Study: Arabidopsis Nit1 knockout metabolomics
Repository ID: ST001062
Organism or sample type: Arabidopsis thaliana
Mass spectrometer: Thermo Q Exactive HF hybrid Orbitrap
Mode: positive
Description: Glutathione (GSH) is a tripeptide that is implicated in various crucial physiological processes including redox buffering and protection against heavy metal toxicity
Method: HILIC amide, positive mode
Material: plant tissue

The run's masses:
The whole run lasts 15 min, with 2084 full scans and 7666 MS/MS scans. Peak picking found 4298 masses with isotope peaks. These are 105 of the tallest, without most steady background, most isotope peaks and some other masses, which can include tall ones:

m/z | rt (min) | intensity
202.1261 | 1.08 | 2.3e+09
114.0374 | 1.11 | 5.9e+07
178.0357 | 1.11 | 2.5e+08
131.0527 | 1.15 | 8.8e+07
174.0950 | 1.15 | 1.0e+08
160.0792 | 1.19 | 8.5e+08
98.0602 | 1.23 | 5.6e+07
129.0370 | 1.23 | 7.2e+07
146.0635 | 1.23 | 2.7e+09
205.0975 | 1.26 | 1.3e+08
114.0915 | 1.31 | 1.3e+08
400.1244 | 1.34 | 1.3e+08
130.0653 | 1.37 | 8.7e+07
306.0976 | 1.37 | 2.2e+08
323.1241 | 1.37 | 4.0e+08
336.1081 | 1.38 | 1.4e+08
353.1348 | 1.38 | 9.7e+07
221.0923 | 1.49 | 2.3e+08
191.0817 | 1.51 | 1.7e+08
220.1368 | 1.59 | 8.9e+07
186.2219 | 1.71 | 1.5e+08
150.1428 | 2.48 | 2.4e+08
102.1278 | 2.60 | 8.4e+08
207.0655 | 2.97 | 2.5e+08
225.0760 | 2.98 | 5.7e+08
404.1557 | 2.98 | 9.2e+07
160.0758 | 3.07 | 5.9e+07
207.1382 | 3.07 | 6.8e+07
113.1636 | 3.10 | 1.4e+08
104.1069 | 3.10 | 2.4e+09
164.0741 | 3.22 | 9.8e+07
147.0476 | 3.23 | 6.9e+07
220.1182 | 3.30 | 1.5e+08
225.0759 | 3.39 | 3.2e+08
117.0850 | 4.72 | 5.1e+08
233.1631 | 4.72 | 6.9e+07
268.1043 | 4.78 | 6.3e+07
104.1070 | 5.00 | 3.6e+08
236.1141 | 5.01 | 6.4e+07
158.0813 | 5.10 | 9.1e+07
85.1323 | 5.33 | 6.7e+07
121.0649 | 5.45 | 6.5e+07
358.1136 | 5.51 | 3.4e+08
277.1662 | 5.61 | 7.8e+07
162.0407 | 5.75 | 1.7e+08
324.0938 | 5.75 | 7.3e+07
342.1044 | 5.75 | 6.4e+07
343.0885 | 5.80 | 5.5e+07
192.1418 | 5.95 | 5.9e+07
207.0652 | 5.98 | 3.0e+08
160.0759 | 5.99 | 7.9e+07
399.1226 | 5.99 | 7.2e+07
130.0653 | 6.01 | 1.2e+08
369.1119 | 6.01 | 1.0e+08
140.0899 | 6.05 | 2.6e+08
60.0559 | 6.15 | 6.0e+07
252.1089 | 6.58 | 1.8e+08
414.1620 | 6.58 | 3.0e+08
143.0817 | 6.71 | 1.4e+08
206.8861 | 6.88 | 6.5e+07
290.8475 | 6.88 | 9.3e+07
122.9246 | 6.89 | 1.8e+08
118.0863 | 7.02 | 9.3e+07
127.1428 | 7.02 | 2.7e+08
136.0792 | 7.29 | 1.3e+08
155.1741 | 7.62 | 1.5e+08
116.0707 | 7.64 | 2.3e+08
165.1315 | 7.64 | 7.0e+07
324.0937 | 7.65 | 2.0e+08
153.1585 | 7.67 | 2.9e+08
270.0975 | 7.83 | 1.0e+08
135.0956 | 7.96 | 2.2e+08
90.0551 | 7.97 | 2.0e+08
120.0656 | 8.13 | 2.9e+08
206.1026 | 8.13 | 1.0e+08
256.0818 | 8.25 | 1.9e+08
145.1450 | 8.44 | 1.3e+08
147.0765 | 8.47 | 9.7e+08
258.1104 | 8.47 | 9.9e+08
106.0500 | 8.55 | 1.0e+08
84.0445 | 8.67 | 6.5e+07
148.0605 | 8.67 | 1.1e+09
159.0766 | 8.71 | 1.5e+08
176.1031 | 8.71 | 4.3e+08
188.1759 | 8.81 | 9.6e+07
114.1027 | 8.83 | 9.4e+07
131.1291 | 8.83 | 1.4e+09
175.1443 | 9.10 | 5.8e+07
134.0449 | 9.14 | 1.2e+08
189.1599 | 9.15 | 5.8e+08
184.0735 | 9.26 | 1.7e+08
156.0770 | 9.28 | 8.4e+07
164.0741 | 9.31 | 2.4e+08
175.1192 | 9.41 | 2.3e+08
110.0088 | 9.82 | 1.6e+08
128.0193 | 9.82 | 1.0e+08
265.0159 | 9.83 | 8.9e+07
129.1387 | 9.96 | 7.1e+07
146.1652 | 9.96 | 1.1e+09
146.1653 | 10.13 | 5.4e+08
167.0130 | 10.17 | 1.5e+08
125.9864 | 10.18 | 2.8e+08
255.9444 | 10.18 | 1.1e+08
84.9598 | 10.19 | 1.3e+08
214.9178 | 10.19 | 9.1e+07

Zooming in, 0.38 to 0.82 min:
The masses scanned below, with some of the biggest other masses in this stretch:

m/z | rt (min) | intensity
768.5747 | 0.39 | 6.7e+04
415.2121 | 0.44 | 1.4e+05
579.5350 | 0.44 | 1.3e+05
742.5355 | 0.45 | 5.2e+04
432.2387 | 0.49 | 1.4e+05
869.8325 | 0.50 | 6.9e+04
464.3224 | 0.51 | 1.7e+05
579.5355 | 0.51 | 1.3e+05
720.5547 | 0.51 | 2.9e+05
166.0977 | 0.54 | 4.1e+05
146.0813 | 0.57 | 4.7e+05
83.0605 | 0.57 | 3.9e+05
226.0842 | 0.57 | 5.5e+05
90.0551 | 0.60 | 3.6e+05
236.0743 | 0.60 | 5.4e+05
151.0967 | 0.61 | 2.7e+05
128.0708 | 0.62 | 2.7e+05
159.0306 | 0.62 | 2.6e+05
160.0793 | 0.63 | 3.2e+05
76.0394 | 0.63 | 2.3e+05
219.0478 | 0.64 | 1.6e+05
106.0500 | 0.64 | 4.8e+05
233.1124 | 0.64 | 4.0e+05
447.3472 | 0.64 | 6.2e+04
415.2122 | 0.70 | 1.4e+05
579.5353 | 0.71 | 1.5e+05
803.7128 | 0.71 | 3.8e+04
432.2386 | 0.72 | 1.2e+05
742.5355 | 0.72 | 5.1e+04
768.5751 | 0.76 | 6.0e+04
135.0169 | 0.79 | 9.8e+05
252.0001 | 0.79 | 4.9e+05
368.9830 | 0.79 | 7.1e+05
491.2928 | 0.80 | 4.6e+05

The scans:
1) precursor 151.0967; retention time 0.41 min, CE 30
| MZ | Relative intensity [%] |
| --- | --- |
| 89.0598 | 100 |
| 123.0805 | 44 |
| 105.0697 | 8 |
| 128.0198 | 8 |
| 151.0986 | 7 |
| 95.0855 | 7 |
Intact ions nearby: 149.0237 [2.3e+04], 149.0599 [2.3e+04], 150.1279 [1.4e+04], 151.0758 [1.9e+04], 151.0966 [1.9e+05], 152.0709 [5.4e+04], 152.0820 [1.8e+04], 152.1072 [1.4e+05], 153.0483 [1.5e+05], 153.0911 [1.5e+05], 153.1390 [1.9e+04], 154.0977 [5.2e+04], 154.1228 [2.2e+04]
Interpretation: [M+H]+ of C6H14O4; best candidate, uncertain: Triethylene glycol, OCCOCCOCCO. Class: Organooxygen compounds.
Structure candidates for C6H14O4 [M+H]+, most likely first: Triethylene glycol, OCCOCCOCCO, p=0.67 | none of these, p=0.33
Peak formulas, by exact mass: 89.0598 C4H9O2+

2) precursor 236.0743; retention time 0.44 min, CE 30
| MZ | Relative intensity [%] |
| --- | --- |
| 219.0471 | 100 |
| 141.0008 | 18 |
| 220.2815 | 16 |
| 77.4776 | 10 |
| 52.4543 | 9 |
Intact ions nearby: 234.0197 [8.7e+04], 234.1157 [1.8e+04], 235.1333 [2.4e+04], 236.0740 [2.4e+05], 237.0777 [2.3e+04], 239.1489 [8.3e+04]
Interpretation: Best ion formula, uncertain: C12H14NO2S+.
Peak formulas, by exact mass: 141.0008 C6H5O2S+ | 219.0471 C12H11O2S+

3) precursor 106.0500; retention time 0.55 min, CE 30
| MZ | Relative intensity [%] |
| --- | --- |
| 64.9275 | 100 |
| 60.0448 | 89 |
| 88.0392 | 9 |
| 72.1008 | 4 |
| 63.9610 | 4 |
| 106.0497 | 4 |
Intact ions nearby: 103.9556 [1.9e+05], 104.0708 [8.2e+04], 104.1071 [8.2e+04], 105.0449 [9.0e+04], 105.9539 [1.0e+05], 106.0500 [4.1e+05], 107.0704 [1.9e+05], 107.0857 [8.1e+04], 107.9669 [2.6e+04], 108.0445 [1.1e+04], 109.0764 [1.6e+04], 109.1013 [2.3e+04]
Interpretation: Ion formula C3H8NO3+; adduct and structure open. This scan alone may not settle the call. Some main peaks are unassigned, so the spectrum may be mixed.

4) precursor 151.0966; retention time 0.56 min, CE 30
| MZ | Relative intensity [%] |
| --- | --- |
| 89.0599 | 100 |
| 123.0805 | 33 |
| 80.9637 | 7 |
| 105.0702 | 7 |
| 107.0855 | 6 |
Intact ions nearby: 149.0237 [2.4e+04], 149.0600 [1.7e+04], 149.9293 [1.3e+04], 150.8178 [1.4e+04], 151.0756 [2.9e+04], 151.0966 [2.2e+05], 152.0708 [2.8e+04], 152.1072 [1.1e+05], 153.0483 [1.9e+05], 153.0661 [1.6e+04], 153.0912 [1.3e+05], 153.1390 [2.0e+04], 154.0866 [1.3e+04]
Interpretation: [M+H]+ of C6H14O4; best candidate, uncertain: Triethylene glycol, OCCOCCOCCO. Class: Organooxygen compounds.
Structure candidates for C6H14O4 [M+H]+, most likely first: Triethylene glycol, OCCOCCOCCO, p=0.67 | none of these, p=0.33
Peak formulas, by exact mass: 89.0599 C4H9O2+

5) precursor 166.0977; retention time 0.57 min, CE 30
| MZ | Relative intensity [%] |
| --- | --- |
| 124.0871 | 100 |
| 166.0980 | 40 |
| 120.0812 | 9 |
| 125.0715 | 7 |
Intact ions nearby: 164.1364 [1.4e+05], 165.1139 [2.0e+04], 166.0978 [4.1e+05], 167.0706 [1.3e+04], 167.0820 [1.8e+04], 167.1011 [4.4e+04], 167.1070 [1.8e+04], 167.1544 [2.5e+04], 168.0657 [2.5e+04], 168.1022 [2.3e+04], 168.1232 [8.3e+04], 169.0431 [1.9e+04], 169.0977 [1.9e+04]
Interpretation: Ion C8H12N3O+, likely [M+H]+ of C8H11N3O; structure open.
Peak formulas, by exact mass: 124.0871 C6H10N3+ | 125.0715 C6H9N2O+ | 166.0980 C8H12N3O+ (precursor)

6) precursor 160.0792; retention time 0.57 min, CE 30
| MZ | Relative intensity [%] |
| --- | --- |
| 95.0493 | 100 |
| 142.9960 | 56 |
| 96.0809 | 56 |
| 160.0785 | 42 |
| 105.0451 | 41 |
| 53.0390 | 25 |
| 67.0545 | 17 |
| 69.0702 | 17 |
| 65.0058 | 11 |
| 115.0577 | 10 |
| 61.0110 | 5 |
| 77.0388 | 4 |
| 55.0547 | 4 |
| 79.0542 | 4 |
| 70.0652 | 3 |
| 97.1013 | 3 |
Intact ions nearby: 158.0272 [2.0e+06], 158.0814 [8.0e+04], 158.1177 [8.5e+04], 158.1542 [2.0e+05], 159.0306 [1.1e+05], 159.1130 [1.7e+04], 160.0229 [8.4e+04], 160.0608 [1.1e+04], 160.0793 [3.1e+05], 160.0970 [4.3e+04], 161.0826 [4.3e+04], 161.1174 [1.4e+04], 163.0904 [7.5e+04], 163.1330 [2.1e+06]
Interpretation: Tentatively 6-methylsulfinylhexanenitrile, C[S+]([O-])CCCCCC#N or a related isomer (C7H13NOS, [M+H]+).
Structure candidates for C7H13NOS [M+H]+, most likely first: 6-methylsulfinylhexanenitrile, C[S+]([O-])CCCCCC#N, p=0.37 | 6-(methylthio)hexanenitrile oxide, CSCCCCCC#[N+][O-], p=0.07 | none of these, p=0.56
Peak formulas, by exact mass: 53.0390 C4H5+ | 61.0110 C2H5S+ | 65.0058 CH5OS+ | 67.0545 C5H7+ | 69.0702 C5H9+ | 77.0388 C6H5+ | 95.0493 C6H7O+ | 96.0809 C6H10N+ | 115.0577 C6H11S+ | 160.0785 C7H14NOS+ (precursor)

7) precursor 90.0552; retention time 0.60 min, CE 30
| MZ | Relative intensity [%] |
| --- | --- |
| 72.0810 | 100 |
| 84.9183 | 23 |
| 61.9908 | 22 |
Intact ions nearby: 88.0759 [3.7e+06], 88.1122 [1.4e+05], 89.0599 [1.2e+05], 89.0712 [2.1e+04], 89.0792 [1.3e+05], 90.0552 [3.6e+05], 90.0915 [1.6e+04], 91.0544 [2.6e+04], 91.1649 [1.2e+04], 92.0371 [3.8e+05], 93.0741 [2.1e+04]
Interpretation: Best ion formula, uncertain: C3H8NO2+. Some main peaks are unassigned, so the spectrum may be mixed.

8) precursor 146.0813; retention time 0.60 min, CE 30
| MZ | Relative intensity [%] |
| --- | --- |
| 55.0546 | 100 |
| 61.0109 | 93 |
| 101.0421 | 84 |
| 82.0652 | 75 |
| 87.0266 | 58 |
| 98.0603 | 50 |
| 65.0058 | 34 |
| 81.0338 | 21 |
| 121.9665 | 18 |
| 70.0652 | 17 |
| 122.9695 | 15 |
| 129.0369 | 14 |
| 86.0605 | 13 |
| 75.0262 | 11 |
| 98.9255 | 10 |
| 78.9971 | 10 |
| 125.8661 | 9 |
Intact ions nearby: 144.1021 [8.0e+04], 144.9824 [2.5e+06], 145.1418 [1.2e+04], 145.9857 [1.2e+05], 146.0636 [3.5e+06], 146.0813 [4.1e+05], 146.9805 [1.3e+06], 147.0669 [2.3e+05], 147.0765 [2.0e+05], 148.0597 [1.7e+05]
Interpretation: Tentatively N-Isobutyrylglycine, CC(C)C(=O)NCC(=O)O or a related isomer (C6H11NO3, [M+H]+). The spectrum may be mixed.

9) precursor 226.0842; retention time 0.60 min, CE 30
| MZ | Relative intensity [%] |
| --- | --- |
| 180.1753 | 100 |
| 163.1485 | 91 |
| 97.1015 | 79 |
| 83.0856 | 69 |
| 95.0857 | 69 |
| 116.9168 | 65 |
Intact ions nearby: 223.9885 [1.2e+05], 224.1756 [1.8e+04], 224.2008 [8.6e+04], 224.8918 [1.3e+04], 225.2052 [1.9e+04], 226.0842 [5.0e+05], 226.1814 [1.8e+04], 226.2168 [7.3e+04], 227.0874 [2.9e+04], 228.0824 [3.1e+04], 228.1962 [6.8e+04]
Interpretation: Ion formula C9H17KNO3+; adduct and structure open. Another ion of the same compound would help confirm this.

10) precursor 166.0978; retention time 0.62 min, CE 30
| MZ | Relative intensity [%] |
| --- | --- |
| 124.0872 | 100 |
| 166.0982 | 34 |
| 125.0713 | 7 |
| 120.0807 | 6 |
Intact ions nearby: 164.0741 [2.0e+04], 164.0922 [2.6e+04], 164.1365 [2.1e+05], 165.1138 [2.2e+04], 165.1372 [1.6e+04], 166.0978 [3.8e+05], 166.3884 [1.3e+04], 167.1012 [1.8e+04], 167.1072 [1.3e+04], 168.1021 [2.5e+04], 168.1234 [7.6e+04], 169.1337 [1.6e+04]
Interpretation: Ion C8H12N3O+, likely [M+H]+ of C8H11N3O; structure open.
Peak formulas, by exact mass: 124.0872 C6H10N3+ | 125.0713 C6H9N2O+ | 166.0982 C8H12N3O+ (precursor)

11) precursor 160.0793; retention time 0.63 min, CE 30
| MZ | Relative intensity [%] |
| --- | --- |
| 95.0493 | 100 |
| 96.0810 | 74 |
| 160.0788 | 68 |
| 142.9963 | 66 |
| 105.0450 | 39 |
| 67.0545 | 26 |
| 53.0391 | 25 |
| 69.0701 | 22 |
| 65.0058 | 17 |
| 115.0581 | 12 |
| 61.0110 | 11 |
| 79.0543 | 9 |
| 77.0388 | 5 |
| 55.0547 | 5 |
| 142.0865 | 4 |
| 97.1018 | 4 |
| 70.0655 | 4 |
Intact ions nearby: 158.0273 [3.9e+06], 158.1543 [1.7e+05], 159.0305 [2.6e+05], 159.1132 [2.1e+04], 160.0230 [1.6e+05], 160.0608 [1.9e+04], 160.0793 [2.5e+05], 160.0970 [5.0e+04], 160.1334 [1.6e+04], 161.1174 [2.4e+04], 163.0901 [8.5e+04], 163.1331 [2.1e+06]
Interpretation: Tentatively 6-methylsulfinylhexanenitrile, C[S+]([O-])CCCCCC#N or a related isomer (C7H13NOS, [M+H]+).
Structure candidates for C7H13NOS [M+H]+, most likely first: 6-methylsulfinylhexanenitrile, C[S+]([O-])CCCCCC#N, p=0.37 | 6-(methylthio)hexanenitrile oxide, CSCCCCCC#[N+][O-], p=0.07 | none of these, p=0.56
Peak formulas, by exact mass: 53.0391 C4H5+ | 55.0547 C4H7+ | 61.0110 C2H5S+ | 65.0058 CH5OS+ | 67.0545 C5H7+ | 69.0701 C5H9+ | 77.0388 C6H5+ | 79.0543 C6H7+ | 95.0493 C6H7O+ | 96.0810 C6H10N+ | 97.1018 C7H13+ | 115.0581 C6H11S+ | 160.0788 C7H14NOS+ (precursor)

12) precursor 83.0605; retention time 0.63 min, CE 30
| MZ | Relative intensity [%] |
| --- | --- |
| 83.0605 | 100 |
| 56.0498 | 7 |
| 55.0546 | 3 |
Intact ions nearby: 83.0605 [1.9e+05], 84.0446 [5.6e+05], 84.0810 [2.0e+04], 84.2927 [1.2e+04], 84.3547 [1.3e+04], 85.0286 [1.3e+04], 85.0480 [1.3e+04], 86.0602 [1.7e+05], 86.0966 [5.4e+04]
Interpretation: Ion C4H7N2+, likely [M+H]+ of C4H6N2; structure open.
Structure candidates for C4H6N2 [M+H]+, most likely first: Fomepizole, Cc1cn[nH]c1, p=0.09 | 4-methylimidazole, Cc1cnc[nH]1, p=0.05 | N-methylpyrazole, Cn1cccn1, p=0.04 | 5-methyl-1H-pyrazole, Cc1ccn[nH]1, p=0.03 | 1-Methylimidazole, Cn1ccnc1, p=0.03 | none of these, p=0.76
Peak formulas, by exact mass: 56.0498 C3H6N+ | 83.0605 C4H7N2+ (precursor)

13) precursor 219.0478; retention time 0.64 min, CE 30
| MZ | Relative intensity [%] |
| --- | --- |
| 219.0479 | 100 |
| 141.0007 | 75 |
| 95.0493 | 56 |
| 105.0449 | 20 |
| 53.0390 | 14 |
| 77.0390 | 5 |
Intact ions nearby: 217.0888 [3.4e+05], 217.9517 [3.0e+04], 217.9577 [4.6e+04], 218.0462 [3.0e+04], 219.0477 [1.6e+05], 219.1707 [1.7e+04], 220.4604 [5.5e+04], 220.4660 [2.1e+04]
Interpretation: [M+H]+, C12H10O2S, O=S(=O)(c1ccccc1)c1ccccc1, Diphenylsulfone [level 2].
Peak formulas, by exact mass: 53.0390 C4H5+ | 77.0390 C6H5+ phenyl | 95.0493 C6H7O+ | 141.0007 C6H5O2S+ | 219.0479 C12H11O2S+ (precursor)

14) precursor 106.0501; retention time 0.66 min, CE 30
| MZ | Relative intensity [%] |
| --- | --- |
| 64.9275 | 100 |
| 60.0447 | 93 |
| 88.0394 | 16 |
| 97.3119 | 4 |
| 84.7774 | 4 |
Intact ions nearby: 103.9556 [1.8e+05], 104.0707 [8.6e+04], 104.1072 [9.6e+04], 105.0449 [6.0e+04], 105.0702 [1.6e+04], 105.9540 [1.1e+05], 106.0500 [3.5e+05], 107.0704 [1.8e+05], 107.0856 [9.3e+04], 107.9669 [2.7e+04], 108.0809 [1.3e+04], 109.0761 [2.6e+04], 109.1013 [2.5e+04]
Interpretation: Ion C3H8NO3+, likely [M+H]+ of C3H7NO3; structure open. Class: Carboxylic acids and derivatives.
Structure candidates for C3H7NO3 [M+H]+, most likely first: SERINE, NC(CO)C(=O)O, p=0.40 | none of these, p=0.60
Peak formulas, by exact mass: 60.0447 C2H6NO+ | 88.0394 C3H6NO2+

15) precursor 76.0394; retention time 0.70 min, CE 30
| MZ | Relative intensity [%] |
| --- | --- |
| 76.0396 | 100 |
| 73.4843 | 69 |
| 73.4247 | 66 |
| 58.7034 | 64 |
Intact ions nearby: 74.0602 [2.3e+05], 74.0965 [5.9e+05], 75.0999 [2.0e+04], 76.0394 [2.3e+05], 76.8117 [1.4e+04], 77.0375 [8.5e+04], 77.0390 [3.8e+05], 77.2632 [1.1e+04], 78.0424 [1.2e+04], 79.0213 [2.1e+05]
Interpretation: Best ion formula, uncertain: C2H6NO2+. This scan alone may not settle the call. Some main peaks are unassigned, so the spectrum may be mixed.

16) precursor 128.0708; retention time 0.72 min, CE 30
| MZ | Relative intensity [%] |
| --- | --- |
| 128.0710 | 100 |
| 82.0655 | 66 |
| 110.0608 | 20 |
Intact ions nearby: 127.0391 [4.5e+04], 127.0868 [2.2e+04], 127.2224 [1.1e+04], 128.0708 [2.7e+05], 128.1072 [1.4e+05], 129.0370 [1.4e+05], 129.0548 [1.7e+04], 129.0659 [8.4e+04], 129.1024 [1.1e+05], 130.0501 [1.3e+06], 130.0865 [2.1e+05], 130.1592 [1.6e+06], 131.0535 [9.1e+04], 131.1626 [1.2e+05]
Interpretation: Ion C6H10NO2+, likely [M+H]+ of C6H9NO2; structure open. This scan alone may not settle the call.
Peak formulas, by exact mass: 82.0655 C5H8N+ | 110.0608 C6H8NO+ | 128.0710 C6H10NO2+ (precursor)

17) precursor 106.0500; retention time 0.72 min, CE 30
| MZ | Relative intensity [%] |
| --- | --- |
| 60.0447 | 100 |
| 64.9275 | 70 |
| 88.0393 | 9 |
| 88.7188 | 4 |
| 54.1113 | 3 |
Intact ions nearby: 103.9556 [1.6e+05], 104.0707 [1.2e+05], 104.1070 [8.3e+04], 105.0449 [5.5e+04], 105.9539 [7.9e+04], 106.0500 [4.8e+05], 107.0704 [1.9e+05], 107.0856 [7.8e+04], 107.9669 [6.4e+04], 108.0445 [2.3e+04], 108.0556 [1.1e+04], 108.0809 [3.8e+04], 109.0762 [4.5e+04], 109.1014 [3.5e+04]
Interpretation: Ion C3H8NO3+, likely [M+H]+ of C3H7NO3; structure open. Class: Carboxylic acids and derivatives.
Structure candidates for C3H7NO3 [M+H]+, most likely first: SERINE, NC(CO)C(=O)O, p=0.41 | none of these, p=0.59
Peak formulas, by exact mass: 60.0447 C2H6NO+ | 88.0393 C3H6NO2+

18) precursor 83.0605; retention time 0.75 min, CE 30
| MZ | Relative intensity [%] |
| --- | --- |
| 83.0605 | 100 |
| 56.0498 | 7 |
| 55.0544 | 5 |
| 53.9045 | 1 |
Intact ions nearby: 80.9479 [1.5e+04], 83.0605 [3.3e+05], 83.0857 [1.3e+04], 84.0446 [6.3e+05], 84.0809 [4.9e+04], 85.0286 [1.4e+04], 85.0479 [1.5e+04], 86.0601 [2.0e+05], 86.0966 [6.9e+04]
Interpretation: Ion C4H7N2+, likely [M+H]+ of C4H6N2; structure open.
Structure candidates for C4H6N2 [M+H]+, most likely first: Fomepizole, Cc1cn[nH]c1, p=0.07 | 2-Methylimidazole, Cc1ncc[nH]1, p=0.05 | 1-Methylimidazole, Cn1ccnc1, p=0.05 | 4-methylimidazole, Cc1cnc[nH]1, p=0.04 | none of these, p=0.79
Peak formulas, by exact mass: 56.0498 C3H6N+ | 83.0605 C4H7N2+ (precursor)

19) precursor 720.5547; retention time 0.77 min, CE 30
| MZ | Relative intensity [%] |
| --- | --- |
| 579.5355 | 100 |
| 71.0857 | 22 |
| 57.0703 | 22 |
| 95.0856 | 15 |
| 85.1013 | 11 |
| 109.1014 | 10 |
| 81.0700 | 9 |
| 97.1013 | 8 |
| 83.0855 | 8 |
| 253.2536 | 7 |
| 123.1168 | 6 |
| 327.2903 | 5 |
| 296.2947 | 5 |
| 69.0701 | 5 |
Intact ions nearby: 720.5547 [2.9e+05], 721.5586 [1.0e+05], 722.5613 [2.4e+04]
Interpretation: Fragments are those of a phosphatidylethanolamine. Mass fits PE 34:0, C39H78NO8P, as [M+H]+.
Peak formulas, by exact mass: 57.0703 C4H9+ | 69.0701 C5H9+ | 71.0857 C5H11+ | 81.0700 C6H9+ | 83.0855 C6H11+ | 85.1013 C6H13+ | 95.0856 C7H11+ | 97.1013 C7H13+ | 109.1014 C8H13+ | 123.1168 C9H15+ | 253.2536 C17H33O+ | 296.2947 C19H38NO+ | 327.2903 C20H39O3+ | 579.5355 C37H71O4+

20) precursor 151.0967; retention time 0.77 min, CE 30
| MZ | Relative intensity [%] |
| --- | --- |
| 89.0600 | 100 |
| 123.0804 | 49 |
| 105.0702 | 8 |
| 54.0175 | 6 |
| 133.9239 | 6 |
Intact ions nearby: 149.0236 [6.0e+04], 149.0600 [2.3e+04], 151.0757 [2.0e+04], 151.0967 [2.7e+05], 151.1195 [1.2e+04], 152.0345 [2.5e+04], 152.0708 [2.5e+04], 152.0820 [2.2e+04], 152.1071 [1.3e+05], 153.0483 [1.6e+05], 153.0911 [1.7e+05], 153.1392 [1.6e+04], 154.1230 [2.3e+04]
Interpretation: [M+H]+ of C6H14O4; best candidate, uncertain: Triethylene glycol, OCCOCCOCCO. Class: Organooxygen compounds.
Structure candidates for C6H14O4 [M+H]+, most likely first: Triethylene glycol, OCCOCCOCCO, p=0.67 | none of these, p=0.33
Peak formulas, by exact mass: 89.0600 C4H9O2+

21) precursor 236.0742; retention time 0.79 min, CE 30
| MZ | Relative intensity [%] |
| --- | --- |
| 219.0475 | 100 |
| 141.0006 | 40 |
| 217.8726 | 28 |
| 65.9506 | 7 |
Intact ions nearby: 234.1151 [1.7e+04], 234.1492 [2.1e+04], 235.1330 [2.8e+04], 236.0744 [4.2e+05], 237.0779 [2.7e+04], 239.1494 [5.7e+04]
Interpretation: Ion formula C12H14NO2S+; adduct and structure open. This scan alone may not settle the call.
Peak formulas, by exact mass: 141.0006 C6H5O2S+ | 219.0475 C12H11O2S+

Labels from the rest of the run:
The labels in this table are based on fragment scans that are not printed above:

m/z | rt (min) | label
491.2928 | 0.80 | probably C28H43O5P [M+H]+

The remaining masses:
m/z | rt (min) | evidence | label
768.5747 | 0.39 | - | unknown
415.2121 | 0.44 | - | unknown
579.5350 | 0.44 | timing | probably an in-source fragment of the molecule that gives 720.5547 (PE 34:0)
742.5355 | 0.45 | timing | probably [M+Na]+ of the molecule that gives 720.5547 (PE 34:0)
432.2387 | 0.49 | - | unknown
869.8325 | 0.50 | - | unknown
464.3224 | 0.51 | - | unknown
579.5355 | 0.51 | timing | probably an in-source fragment of the molecule that gives 720.5547 (PE 34:0)
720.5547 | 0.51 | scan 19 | PE 34:0, C39H78NO8P [M+H]+
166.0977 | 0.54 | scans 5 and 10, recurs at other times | probably C8H11N3O [M+H]+ (perhaps background, or a peak's tail)
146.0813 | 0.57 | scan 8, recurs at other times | tentatively N-Isobutyrylglycine or an isomer, C6H11NO3 [M+H]+ (the spectrum may be mixed) (perhaps background, or a peak's tail)
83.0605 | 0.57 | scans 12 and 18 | probably C4H6N2 [M+H]+
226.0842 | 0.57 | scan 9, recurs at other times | probably C9H17KNO3+ (perhaps background, or a peak's tail)
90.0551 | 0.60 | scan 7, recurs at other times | tentatively C3H8NO2+ (the spectrum may be mixed) (perhaps background, or a peak's tail)
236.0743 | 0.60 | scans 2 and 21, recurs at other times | tentatively C12H14NO2S+ (perhaps background, or a peak's tail)
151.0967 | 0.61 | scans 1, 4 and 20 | tentatively Triethylene glycol, C6H14O4 [M+H]+, usually a lab contaminant
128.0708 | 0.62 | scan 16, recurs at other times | probably C6H9NO2 [M+H]+ (perhaps background, or a peak's tail)
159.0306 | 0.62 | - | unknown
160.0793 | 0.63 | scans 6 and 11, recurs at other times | tentatively 6-methylsulfinylhexanenitrile or an isomer, C7H13NOS [M+H]+ (perhaps background, or a peak's tail)
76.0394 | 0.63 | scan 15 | tentatively C2H6NO2+ (the spectrum may be mixed)
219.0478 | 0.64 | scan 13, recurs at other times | putatively Diphenylsulfone, C12H10O2S [M+H]+, usually a lab contaminant (perhaps background, or a peak's tail)
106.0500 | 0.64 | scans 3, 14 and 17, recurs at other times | probably C3H7NO3 [M+H]+ (perhaps background, or a peak's tail)
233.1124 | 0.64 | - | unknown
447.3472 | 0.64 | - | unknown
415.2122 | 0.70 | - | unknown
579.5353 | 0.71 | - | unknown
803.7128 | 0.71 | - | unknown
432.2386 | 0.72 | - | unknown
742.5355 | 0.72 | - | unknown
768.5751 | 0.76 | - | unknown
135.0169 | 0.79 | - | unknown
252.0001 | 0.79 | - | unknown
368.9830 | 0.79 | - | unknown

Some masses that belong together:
- At 0.51 min, 4 masses probably come from one molecule, PE 34:0 (C39H78NO8P): 720.5547 [M+H]+, 742.5355 [M+Na]+, 579.5350 fragment and 579.5355 fragment.